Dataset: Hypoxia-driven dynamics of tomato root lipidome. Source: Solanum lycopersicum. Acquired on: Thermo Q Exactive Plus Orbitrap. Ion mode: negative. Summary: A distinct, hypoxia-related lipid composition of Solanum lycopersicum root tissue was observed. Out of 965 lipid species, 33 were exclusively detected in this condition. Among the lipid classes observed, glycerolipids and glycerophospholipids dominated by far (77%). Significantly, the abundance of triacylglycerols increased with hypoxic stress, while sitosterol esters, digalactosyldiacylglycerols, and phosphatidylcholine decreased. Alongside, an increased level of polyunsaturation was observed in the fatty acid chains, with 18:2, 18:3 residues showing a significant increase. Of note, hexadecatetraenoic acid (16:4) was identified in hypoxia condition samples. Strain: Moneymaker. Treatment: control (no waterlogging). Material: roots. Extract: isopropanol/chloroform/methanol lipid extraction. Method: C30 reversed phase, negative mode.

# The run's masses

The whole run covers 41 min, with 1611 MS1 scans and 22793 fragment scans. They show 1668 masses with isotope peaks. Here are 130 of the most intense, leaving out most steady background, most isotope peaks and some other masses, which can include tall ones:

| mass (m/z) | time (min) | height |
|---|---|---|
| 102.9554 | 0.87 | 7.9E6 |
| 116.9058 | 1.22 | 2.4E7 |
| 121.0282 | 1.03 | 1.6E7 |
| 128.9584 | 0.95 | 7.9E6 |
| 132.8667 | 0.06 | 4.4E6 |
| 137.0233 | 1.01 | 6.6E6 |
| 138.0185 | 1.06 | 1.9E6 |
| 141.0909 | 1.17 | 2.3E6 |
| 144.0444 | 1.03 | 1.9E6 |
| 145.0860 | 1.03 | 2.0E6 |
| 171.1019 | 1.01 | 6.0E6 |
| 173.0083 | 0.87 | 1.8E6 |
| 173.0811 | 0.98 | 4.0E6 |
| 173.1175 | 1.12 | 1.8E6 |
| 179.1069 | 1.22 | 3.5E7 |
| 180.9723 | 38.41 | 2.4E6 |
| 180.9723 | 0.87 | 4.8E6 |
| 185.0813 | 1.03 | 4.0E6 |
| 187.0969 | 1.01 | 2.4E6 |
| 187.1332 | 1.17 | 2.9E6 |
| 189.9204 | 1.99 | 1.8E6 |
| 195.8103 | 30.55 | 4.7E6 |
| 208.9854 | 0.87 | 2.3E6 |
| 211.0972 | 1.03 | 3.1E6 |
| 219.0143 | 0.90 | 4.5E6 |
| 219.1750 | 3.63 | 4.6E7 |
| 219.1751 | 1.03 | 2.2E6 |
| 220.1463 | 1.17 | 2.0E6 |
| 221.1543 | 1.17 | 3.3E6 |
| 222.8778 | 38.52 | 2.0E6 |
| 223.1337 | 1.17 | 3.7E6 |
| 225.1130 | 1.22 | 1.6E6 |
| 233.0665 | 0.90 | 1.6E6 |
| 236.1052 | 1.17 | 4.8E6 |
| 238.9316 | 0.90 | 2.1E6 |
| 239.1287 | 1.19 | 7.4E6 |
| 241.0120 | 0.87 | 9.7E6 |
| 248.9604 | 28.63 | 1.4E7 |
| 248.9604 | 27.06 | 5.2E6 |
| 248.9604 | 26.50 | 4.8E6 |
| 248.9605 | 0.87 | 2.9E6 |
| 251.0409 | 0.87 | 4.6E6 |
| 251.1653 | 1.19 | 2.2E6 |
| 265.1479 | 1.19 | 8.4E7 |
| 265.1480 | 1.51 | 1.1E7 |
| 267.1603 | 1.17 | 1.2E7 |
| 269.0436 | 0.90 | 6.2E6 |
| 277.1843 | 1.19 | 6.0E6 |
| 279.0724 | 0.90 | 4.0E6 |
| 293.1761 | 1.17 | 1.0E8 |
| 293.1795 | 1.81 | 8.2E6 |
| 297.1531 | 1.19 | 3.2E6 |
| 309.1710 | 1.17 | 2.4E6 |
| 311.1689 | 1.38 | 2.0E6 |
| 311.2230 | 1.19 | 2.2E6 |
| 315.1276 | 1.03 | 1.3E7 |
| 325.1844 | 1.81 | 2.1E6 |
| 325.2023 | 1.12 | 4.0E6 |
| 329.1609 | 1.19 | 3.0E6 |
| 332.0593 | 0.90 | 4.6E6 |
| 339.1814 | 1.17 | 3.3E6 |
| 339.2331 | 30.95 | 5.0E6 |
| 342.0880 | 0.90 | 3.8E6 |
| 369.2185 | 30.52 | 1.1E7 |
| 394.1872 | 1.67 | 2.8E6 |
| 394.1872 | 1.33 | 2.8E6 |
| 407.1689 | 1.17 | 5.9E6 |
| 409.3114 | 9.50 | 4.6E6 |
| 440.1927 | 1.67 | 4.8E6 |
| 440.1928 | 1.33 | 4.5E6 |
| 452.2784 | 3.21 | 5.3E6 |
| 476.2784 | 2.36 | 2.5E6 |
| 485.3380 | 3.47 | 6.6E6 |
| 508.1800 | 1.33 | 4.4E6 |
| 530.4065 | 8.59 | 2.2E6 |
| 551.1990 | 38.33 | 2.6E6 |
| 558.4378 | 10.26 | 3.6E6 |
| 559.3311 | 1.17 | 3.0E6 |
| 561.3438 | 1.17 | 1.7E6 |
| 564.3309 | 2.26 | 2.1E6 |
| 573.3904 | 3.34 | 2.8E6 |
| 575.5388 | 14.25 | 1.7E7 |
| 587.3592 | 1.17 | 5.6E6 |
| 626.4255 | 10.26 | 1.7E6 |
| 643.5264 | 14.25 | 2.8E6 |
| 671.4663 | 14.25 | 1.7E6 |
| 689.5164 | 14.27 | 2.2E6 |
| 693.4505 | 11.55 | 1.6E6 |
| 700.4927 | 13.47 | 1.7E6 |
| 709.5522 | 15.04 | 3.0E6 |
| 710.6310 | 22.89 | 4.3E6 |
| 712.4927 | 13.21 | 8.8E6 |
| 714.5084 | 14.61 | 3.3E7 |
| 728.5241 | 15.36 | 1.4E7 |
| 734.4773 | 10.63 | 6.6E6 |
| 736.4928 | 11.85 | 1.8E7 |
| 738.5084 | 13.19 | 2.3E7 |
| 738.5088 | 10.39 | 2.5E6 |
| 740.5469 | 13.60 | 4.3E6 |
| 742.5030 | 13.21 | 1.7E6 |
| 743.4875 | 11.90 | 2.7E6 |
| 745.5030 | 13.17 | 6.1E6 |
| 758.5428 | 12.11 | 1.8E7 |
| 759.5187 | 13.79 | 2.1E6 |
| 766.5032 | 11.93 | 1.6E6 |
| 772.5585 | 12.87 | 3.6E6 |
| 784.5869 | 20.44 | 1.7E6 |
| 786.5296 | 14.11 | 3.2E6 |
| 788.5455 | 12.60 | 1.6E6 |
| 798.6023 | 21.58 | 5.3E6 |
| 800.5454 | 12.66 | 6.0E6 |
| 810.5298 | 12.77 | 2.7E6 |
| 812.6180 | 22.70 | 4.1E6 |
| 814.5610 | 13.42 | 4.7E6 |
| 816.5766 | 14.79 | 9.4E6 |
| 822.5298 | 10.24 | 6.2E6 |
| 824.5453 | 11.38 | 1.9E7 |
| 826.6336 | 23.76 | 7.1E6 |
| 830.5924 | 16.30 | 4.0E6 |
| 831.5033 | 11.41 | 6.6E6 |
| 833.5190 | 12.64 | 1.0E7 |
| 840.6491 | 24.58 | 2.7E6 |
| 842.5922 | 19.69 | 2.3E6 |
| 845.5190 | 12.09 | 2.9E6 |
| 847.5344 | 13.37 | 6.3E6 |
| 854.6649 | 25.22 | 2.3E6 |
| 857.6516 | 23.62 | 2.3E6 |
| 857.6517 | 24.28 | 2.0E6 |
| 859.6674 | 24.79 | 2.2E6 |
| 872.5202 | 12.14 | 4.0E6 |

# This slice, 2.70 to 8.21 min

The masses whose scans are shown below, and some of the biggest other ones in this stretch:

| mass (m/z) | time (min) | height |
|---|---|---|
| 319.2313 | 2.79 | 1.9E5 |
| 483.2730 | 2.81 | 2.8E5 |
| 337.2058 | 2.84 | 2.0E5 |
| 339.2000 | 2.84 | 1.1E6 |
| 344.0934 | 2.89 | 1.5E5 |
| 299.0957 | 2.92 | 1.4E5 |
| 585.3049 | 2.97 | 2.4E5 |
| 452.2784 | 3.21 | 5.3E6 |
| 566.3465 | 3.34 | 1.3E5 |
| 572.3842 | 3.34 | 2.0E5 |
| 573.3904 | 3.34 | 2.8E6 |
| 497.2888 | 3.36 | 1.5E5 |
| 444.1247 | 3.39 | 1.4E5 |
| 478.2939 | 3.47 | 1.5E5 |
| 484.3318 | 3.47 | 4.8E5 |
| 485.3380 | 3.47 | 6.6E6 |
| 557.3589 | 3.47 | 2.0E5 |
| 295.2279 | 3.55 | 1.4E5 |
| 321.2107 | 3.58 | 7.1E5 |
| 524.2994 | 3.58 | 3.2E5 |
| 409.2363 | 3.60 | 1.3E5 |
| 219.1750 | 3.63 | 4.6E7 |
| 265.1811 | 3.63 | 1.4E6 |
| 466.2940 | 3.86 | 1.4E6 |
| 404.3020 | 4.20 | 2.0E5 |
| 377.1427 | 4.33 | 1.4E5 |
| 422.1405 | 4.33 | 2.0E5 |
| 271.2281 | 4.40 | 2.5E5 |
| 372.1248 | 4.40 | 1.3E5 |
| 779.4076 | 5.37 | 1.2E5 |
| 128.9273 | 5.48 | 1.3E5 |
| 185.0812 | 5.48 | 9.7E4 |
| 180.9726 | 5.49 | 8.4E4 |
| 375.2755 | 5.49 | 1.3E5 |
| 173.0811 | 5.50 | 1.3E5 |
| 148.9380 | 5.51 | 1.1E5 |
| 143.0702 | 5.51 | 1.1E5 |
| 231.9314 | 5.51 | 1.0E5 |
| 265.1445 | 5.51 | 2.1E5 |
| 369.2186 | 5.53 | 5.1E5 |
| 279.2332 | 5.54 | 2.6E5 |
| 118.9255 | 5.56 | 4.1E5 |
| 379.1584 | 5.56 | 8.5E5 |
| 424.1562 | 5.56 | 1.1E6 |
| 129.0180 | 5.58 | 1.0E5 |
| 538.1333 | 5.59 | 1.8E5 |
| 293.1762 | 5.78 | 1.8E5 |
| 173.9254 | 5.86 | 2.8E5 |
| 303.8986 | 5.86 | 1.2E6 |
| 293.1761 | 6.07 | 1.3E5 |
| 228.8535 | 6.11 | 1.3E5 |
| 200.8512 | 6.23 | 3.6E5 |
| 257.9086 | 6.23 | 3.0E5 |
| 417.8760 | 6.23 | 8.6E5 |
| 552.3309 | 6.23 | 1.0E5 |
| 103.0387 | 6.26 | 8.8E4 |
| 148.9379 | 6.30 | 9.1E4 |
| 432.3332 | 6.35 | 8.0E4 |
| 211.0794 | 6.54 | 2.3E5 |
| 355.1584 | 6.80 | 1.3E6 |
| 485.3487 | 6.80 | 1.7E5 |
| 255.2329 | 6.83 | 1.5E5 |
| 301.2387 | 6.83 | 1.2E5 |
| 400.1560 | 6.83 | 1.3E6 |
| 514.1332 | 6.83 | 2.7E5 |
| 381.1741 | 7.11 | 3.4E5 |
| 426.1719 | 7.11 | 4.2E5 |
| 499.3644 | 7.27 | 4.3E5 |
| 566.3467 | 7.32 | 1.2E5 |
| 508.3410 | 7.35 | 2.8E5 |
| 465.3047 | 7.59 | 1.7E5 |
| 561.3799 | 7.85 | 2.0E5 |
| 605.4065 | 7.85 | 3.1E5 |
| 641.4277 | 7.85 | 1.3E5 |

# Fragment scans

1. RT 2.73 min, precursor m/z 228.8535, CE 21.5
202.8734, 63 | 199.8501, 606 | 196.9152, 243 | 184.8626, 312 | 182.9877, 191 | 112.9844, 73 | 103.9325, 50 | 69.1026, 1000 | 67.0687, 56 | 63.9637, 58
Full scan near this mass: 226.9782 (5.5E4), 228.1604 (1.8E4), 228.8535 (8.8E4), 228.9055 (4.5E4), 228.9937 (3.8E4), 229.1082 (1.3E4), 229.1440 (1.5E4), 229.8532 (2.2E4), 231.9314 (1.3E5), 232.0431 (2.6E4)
Reads as inorganic or metal-containing ion. The spectrum may be mixed.

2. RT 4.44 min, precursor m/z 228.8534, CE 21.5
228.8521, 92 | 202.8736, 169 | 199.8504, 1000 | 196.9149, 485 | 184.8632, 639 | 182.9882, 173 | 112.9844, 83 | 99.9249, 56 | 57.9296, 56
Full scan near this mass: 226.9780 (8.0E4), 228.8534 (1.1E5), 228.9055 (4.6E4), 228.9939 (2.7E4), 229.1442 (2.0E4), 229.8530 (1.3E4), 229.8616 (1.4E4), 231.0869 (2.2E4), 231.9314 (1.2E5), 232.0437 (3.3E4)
Reads as inorganic or metal-containing ion.

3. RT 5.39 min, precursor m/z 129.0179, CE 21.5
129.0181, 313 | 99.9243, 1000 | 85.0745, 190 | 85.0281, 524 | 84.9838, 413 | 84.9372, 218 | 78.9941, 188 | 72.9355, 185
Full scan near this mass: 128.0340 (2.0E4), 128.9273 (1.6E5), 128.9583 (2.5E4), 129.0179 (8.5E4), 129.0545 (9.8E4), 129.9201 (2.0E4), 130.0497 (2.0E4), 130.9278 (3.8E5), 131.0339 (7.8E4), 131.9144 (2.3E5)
Reads as inorganic or metal-containing ion. The spectrum may be mixed.

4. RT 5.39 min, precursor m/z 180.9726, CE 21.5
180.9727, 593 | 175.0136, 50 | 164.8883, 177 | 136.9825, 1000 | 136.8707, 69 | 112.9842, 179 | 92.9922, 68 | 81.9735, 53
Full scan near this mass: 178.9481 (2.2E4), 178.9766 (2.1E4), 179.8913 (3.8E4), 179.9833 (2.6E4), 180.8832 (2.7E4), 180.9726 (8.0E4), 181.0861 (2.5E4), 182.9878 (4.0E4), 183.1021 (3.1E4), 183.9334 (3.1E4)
Reads as inorganic or metal-containing ion.

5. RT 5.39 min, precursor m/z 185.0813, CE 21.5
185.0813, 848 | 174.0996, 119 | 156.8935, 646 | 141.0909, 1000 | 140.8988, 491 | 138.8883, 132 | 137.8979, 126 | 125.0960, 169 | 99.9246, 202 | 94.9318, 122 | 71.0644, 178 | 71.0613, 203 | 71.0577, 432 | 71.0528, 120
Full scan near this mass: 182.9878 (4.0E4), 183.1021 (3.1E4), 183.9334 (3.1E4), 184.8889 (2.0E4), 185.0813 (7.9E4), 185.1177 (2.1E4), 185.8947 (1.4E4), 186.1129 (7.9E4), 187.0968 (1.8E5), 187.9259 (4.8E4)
Precursor loses CO2 to 141.0909.

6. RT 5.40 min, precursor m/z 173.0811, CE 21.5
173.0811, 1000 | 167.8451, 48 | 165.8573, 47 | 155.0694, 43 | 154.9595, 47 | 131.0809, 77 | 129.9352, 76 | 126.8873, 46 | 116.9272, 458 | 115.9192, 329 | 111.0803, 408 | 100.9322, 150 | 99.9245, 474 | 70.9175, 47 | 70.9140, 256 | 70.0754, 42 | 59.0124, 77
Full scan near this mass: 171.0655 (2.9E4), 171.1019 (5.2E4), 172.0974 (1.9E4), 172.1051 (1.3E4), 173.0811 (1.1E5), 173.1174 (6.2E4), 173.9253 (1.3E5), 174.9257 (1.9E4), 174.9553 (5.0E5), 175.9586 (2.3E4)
Reads as inorganic or metal-containing ion.

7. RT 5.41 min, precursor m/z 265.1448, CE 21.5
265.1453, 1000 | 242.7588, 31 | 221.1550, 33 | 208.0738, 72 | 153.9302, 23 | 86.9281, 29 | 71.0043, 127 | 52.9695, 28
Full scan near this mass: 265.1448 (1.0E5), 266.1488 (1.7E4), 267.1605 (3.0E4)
Tentative composition C15H21O4-.

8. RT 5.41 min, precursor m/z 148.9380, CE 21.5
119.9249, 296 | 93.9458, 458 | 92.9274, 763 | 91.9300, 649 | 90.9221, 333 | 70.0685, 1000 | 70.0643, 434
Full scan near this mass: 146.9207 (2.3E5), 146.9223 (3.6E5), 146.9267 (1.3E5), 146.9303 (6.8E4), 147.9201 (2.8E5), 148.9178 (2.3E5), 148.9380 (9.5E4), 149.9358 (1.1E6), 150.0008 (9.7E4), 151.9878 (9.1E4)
Reads as inorganic or metal-containing ion. A better scan would help confirm this. The spectrum may be mixed.

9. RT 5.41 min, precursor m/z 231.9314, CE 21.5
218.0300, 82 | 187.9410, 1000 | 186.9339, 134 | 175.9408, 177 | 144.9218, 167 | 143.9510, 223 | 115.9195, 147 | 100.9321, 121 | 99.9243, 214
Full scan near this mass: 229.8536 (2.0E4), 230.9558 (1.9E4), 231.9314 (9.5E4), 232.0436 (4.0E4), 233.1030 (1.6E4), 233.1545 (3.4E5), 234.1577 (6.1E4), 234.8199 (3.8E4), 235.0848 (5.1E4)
Reads as inorganic or metal-containing ion.

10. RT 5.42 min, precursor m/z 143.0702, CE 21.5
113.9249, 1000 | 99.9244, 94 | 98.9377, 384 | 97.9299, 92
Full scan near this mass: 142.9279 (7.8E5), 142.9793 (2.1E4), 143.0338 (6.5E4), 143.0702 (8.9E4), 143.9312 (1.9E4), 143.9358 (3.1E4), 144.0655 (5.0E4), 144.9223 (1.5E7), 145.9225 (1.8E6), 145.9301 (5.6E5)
Reads as inorganic or metal-containing ion. The spectrum may be mixed.

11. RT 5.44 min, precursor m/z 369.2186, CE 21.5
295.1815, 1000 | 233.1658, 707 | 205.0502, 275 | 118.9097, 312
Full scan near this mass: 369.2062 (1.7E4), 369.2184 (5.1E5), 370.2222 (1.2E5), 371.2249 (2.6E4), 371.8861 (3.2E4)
Tentative composition C22H29N2O3-.
Peaks: 233.1658: C14H21N2O- | 295.1815: C19H23N2O- loss of C3H6O2

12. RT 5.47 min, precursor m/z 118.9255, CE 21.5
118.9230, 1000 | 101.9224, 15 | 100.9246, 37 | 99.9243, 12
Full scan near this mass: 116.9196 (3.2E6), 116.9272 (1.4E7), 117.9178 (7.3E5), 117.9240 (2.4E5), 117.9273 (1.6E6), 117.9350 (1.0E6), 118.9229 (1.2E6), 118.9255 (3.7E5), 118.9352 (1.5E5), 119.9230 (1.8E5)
Reads as inorganic or metal-containing ion.

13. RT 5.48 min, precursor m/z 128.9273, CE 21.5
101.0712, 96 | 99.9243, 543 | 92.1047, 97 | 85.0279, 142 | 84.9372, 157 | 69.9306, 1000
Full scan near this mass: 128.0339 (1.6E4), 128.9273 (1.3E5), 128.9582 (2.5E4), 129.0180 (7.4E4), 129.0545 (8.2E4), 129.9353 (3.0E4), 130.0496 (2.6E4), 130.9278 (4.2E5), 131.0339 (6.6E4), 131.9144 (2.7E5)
Reads as inorganic or metal-containing ion. The spectrum may be mixed.

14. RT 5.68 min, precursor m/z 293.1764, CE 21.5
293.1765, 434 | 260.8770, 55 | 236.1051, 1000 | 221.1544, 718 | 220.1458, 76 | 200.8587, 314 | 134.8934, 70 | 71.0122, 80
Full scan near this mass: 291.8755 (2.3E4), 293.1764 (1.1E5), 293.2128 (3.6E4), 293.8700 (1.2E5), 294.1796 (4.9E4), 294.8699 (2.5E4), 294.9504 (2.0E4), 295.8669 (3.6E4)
Ion C17H25O4-, likely [M-H]- of C17H26O4; structure open.
Chance of each structure for C17H26O4 [M-H]-: 36% CC(C)(C)C1=CC(O)(CCC(=O)O)C=C(C(C)(C)C)C1=O | 4% CCOC(=O)C1=CC(O)(C(C)(C)C)C(=O)C(C(C)(C)C)=C1 | 4% (3,5-ditert-butyl-4-hydroxyphenyl) 3-hydroxypropanoate, CC(C)(C)c1cc(OC(=O)CCO)cc(C(C)(C)C)c1O | 56% something else
Peaks: 221.1544: C14H21O2- loss of C3H4O2 | 236.1051: C13H16O4-• | 293.1765: precursor

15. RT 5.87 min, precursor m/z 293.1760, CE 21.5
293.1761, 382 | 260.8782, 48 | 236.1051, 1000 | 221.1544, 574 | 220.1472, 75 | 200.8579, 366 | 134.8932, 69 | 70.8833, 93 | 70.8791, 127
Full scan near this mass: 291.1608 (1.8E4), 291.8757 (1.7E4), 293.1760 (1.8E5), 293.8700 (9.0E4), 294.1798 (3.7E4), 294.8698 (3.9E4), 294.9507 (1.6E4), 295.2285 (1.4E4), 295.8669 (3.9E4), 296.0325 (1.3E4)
Ion C17H25O4-, likely [M-H]- of C17H26O4; structure open.
Chance of each structure for C17H26O4 [M-H]-: 36% CC(C)(C)C1=CC(O)(CCC(=O)O)C=C(C(C)(C)C)C1=O | 4% CCOC(=O)C1=CC(O)(C(C)(C)C)C(=O)C(C(C)(C)C)=C1 | 4% (3,5-ditert-butyl-4-hydroxyphenyl) 3-hydroxypropanoate, CC(C)(C)c1cc(OC(=O)CCO)cc(C(C)(C)C)c1O | 56% something else
Peaks: 221.1544: C14H21O2- loss of C3H4O2 | 236.1051: C13H16O4-• | 293.1761: precursor

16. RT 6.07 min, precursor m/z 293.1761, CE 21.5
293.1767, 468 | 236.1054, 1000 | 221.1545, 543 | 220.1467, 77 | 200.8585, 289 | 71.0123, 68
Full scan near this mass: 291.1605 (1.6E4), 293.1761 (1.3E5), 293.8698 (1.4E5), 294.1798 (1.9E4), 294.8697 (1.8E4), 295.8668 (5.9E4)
Ion C17H25O4-, likely [M-H]- of C17H26O4; structure open.
Chance of each structure for C17H26O4 [M-H]-: 36% CC(C)(C)C1=CC(O)(CCC(=O)O)C=C(C(C)(C)C)C1=O | 4% CCOC(=O)C1=CC(O)(C(C)(C)C)C(=O)C(C(C)(C)C)=C1 | 4% (3,5-ditert-butyl-4-hydroxyphenyl) 3-hydroxypropanoate, CC(C)(C)c1cc(OC(=O)CCO)cc(C(C)(C)C)c1O | 56% something else
Peaks: 221.1545: C14H21O2- loss of C3H4O2 | 236.1054: C13H16O4-• | 293.1767: precursor

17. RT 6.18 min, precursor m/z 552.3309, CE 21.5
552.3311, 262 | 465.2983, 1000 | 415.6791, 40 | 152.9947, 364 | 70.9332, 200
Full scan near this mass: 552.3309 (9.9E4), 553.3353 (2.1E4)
Probably LPS 20:0, C26H52NO9P, as [M-H]-.
Peaks: 465.2983: C23H46O7P- loss of C3H5NO2 | 552.3311: precursor

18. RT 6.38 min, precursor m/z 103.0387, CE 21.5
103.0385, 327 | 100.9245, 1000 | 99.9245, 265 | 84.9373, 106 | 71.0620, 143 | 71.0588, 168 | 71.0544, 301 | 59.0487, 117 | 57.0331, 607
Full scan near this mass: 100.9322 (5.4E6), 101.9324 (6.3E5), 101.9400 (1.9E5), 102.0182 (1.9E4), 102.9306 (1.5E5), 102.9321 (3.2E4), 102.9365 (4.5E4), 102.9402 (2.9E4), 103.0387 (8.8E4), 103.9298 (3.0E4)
Precursor loses CH2O2 to 57.0331. The spectrum may be mixed.

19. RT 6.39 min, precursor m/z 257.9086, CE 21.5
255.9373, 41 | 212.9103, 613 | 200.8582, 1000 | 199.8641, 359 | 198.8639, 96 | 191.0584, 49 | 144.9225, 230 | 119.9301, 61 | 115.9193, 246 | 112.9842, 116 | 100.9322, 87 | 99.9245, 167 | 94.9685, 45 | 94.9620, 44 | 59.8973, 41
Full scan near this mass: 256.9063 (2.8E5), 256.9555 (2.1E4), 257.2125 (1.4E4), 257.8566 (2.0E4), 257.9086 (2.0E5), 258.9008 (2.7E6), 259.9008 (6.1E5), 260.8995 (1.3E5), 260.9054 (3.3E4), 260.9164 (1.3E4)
Reads as inorganic or metal-containing ion.

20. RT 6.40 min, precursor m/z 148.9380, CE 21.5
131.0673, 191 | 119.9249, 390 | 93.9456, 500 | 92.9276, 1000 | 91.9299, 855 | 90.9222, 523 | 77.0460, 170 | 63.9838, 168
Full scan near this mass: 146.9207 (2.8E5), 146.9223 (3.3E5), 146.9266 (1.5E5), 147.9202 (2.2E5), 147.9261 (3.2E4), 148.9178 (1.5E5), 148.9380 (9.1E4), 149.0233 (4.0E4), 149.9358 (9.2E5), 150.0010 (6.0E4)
Reads as inorganic or metal-containing ion. The spectrum may be mixed.

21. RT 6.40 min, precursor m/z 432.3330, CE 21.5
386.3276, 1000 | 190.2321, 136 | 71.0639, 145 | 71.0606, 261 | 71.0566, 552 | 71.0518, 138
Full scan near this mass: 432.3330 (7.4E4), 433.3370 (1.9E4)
Tentative composition C23H46NO6-. Some main peaks are unassigned, so the spectrum may be mixed.

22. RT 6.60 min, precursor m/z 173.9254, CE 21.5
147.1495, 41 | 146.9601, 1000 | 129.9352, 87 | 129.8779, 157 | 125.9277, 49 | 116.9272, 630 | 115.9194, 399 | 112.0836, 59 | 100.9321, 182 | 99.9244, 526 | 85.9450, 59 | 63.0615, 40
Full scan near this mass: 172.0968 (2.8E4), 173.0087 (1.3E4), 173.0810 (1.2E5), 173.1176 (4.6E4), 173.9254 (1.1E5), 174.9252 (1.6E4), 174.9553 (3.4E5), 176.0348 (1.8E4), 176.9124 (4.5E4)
Reads as inorganic or metal-containing ion.

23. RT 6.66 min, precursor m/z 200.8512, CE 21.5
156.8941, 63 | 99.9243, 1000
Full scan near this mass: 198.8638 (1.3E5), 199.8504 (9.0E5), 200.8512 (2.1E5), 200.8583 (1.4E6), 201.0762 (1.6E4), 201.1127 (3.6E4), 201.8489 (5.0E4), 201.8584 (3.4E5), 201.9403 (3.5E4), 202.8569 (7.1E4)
Reads as inorganic or metal-containing ion. A better scan would help confirm this. The spectrum may be mixed.

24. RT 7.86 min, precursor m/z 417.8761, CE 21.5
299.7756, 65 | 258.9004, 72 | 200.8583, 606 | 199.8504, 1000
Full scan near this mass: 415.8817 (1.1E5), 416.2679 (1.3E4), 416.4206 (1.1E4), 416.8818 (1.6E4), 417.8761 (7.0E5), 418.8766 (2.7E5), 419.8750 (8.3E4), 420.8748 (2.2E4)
Reads as inorganic or metal-containing ion.

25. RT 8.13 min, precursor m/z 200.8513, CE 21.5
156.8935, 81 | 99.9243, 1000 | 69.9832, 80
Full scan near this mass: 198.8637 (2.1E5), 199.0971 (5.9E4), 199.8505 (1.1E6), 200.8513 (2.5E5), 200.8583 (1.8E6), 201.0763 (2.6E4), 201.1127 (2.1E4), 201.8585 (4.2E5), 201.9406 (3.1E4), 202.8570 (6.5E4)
Reads as inorganic or metal-containing ion. A better scan would help confirm this. The spectrum may be mixed.

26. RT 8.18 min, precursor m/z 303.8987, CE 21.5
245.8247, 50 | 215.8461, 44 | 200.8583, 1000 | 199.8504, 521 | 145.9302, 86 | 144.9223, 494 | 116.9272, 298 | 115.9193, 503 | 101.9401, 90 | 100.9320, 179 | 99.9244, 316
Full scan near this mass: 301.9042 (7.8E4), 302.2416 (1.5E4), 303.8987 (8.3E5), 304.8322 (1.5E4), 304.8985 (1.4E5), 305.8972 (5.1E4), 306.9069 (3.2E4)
Reads as inorganic or metal-containing ion.

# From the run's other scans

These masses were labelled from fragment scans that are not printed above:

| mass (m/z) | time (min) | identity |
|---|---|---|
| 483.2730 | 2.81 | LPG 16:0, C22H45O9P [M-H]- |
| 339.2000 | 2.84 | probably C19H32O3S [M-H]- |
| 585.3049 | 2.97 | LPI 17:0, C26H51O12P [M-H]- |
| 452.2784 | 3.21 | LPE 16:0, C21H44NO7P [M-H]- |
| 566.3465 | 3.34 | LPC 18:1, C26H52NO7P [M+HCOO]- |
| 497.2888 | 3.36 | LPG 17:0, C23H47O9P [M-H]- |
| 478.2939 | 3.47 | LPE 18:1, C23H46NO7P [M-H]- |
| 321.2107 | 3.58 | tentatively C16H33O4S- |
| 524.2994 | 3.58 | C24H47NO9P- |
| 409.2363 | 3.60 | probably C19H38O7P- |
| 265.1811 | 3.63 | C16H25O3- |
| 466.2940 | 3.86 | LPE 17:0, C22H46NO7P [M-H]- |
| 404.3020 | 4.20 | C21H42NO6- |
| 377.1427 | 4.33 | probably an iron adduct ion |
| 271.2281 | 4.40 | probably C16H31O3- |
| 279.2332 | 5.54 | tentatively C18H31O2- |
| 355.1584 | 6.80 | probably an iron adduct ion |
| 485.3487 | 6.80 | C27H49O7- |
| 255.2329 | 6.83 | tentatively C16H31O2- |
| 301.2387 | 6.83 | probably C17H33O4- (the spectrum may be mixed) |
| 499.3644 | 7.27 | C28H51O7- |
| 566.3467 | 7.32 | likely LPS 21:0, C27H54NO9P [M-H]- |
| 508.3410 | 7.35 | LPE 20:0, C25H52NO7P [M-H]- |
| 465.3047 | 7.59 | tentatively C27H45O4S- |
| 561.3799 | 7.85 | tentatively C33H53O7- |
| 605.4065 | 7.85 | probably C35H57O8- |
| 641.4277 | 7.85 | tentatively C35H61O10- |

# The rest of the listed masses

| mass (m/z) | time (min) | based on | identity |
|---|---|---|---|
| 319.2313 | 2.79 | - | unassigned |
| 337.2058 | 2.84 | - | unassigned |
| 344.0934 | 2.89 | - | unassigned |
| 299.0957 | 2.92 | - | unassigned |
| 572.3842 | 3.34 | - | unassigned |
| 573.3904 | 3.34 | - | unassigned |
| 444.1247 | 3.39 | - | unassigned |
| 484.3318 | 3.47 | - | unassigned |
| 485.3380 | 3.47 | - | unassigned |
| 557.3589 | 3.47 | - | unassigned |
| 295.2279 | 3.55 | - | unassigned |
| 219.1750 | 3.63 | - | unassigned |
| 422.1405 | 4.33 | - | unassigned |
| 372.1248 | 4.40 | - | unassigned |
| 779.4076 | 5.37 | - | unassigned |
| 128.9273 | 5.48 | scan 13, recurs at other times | probably an inorganic or metal-containing ion (perhaps background, or a peak's tail) |
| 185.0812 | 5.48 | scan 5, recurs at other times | unassigned (perhaps background, or a peak's tail) |
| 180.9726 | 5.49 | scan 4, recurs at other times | probably an inorganic or metal-containing ion (perhaps background, or a peak's tail) |
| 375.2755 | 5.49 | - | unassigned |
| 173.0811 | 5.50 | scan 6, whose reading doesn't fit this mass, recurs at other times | unassigned (perhaps background, or a peak's tail) |
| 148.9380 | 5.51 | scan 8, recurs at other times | probably an inorganic or metal-containing ion (perhaps background, or a peak's tail) |
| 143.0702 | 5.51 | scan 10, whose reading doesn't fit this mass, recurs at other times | unassigned (perhaps background, or a peak's tail) |
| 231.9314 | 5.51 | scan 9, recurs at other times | probably an inorganic or metal-containing ion (perhaps background, or a peak's tail) |
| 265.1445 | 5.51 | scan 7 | tentatively C15H21O4- |
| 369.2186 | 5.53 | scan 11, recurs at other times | tentatively C22H29N2O3- (perhaps background, or a peak's tail) |
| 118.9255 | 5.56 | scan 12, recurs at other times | probably an inorganic or metal-containing ion (perhaps background, or a peak's tail) |
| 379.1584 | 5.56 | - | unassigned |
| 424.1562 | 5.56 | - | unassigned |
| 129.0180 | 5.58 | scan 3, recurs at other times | probably an inorganic or metal-containing ion (perhaps background, or a peak's tail) |
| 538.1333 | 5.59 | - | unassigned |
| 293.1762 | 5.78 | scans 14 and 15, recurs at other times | probably C17H26O4 [M-H]- (perhaps background, or a peak's tail) |
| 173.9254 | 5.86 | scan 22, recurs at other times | probably an inorganic or metal-containing ion (perhaps background, or a peak's tail) |
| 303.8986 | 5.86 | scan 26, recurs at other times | probably an inorganic or metal-containing ion (perhaps background, or a peak's tail) |
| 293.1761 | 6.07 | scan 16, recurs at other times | probably C17H26O4 [M-H]- (perhaps background, or a peak's tail) |
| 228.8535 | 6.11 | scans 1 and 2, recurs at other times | probably an inorganic or metal-containing ion (perhaps background, or a peak's tail) |
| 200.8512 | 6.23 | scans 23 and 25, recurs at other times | probably an inorganic or metal-containing ion (perhaps background, or a peak's tail) |
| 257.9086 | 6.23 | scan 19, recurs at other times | probably an inorganic or metal-containing ion (perhaps background, or a peak's tail) |
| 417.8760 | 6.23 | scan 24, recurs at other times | probably an inorganic or metal-containing ion (perhaps background, or a peak's tail) |
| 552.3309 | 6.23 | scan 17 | likely LPS 20:0, C26H52NO9P [M-H]- |
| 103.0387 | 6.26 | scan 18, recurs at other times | unassigned (perhaps background, or a peak's tail) |
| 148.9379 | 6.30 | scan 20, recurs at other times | probably an inorganic or metal-containing ion (perhaps background, or a peak's tail) |
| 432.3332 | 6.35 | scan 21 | tentatively C23H46NO6- (the spectrum may be mixed) |
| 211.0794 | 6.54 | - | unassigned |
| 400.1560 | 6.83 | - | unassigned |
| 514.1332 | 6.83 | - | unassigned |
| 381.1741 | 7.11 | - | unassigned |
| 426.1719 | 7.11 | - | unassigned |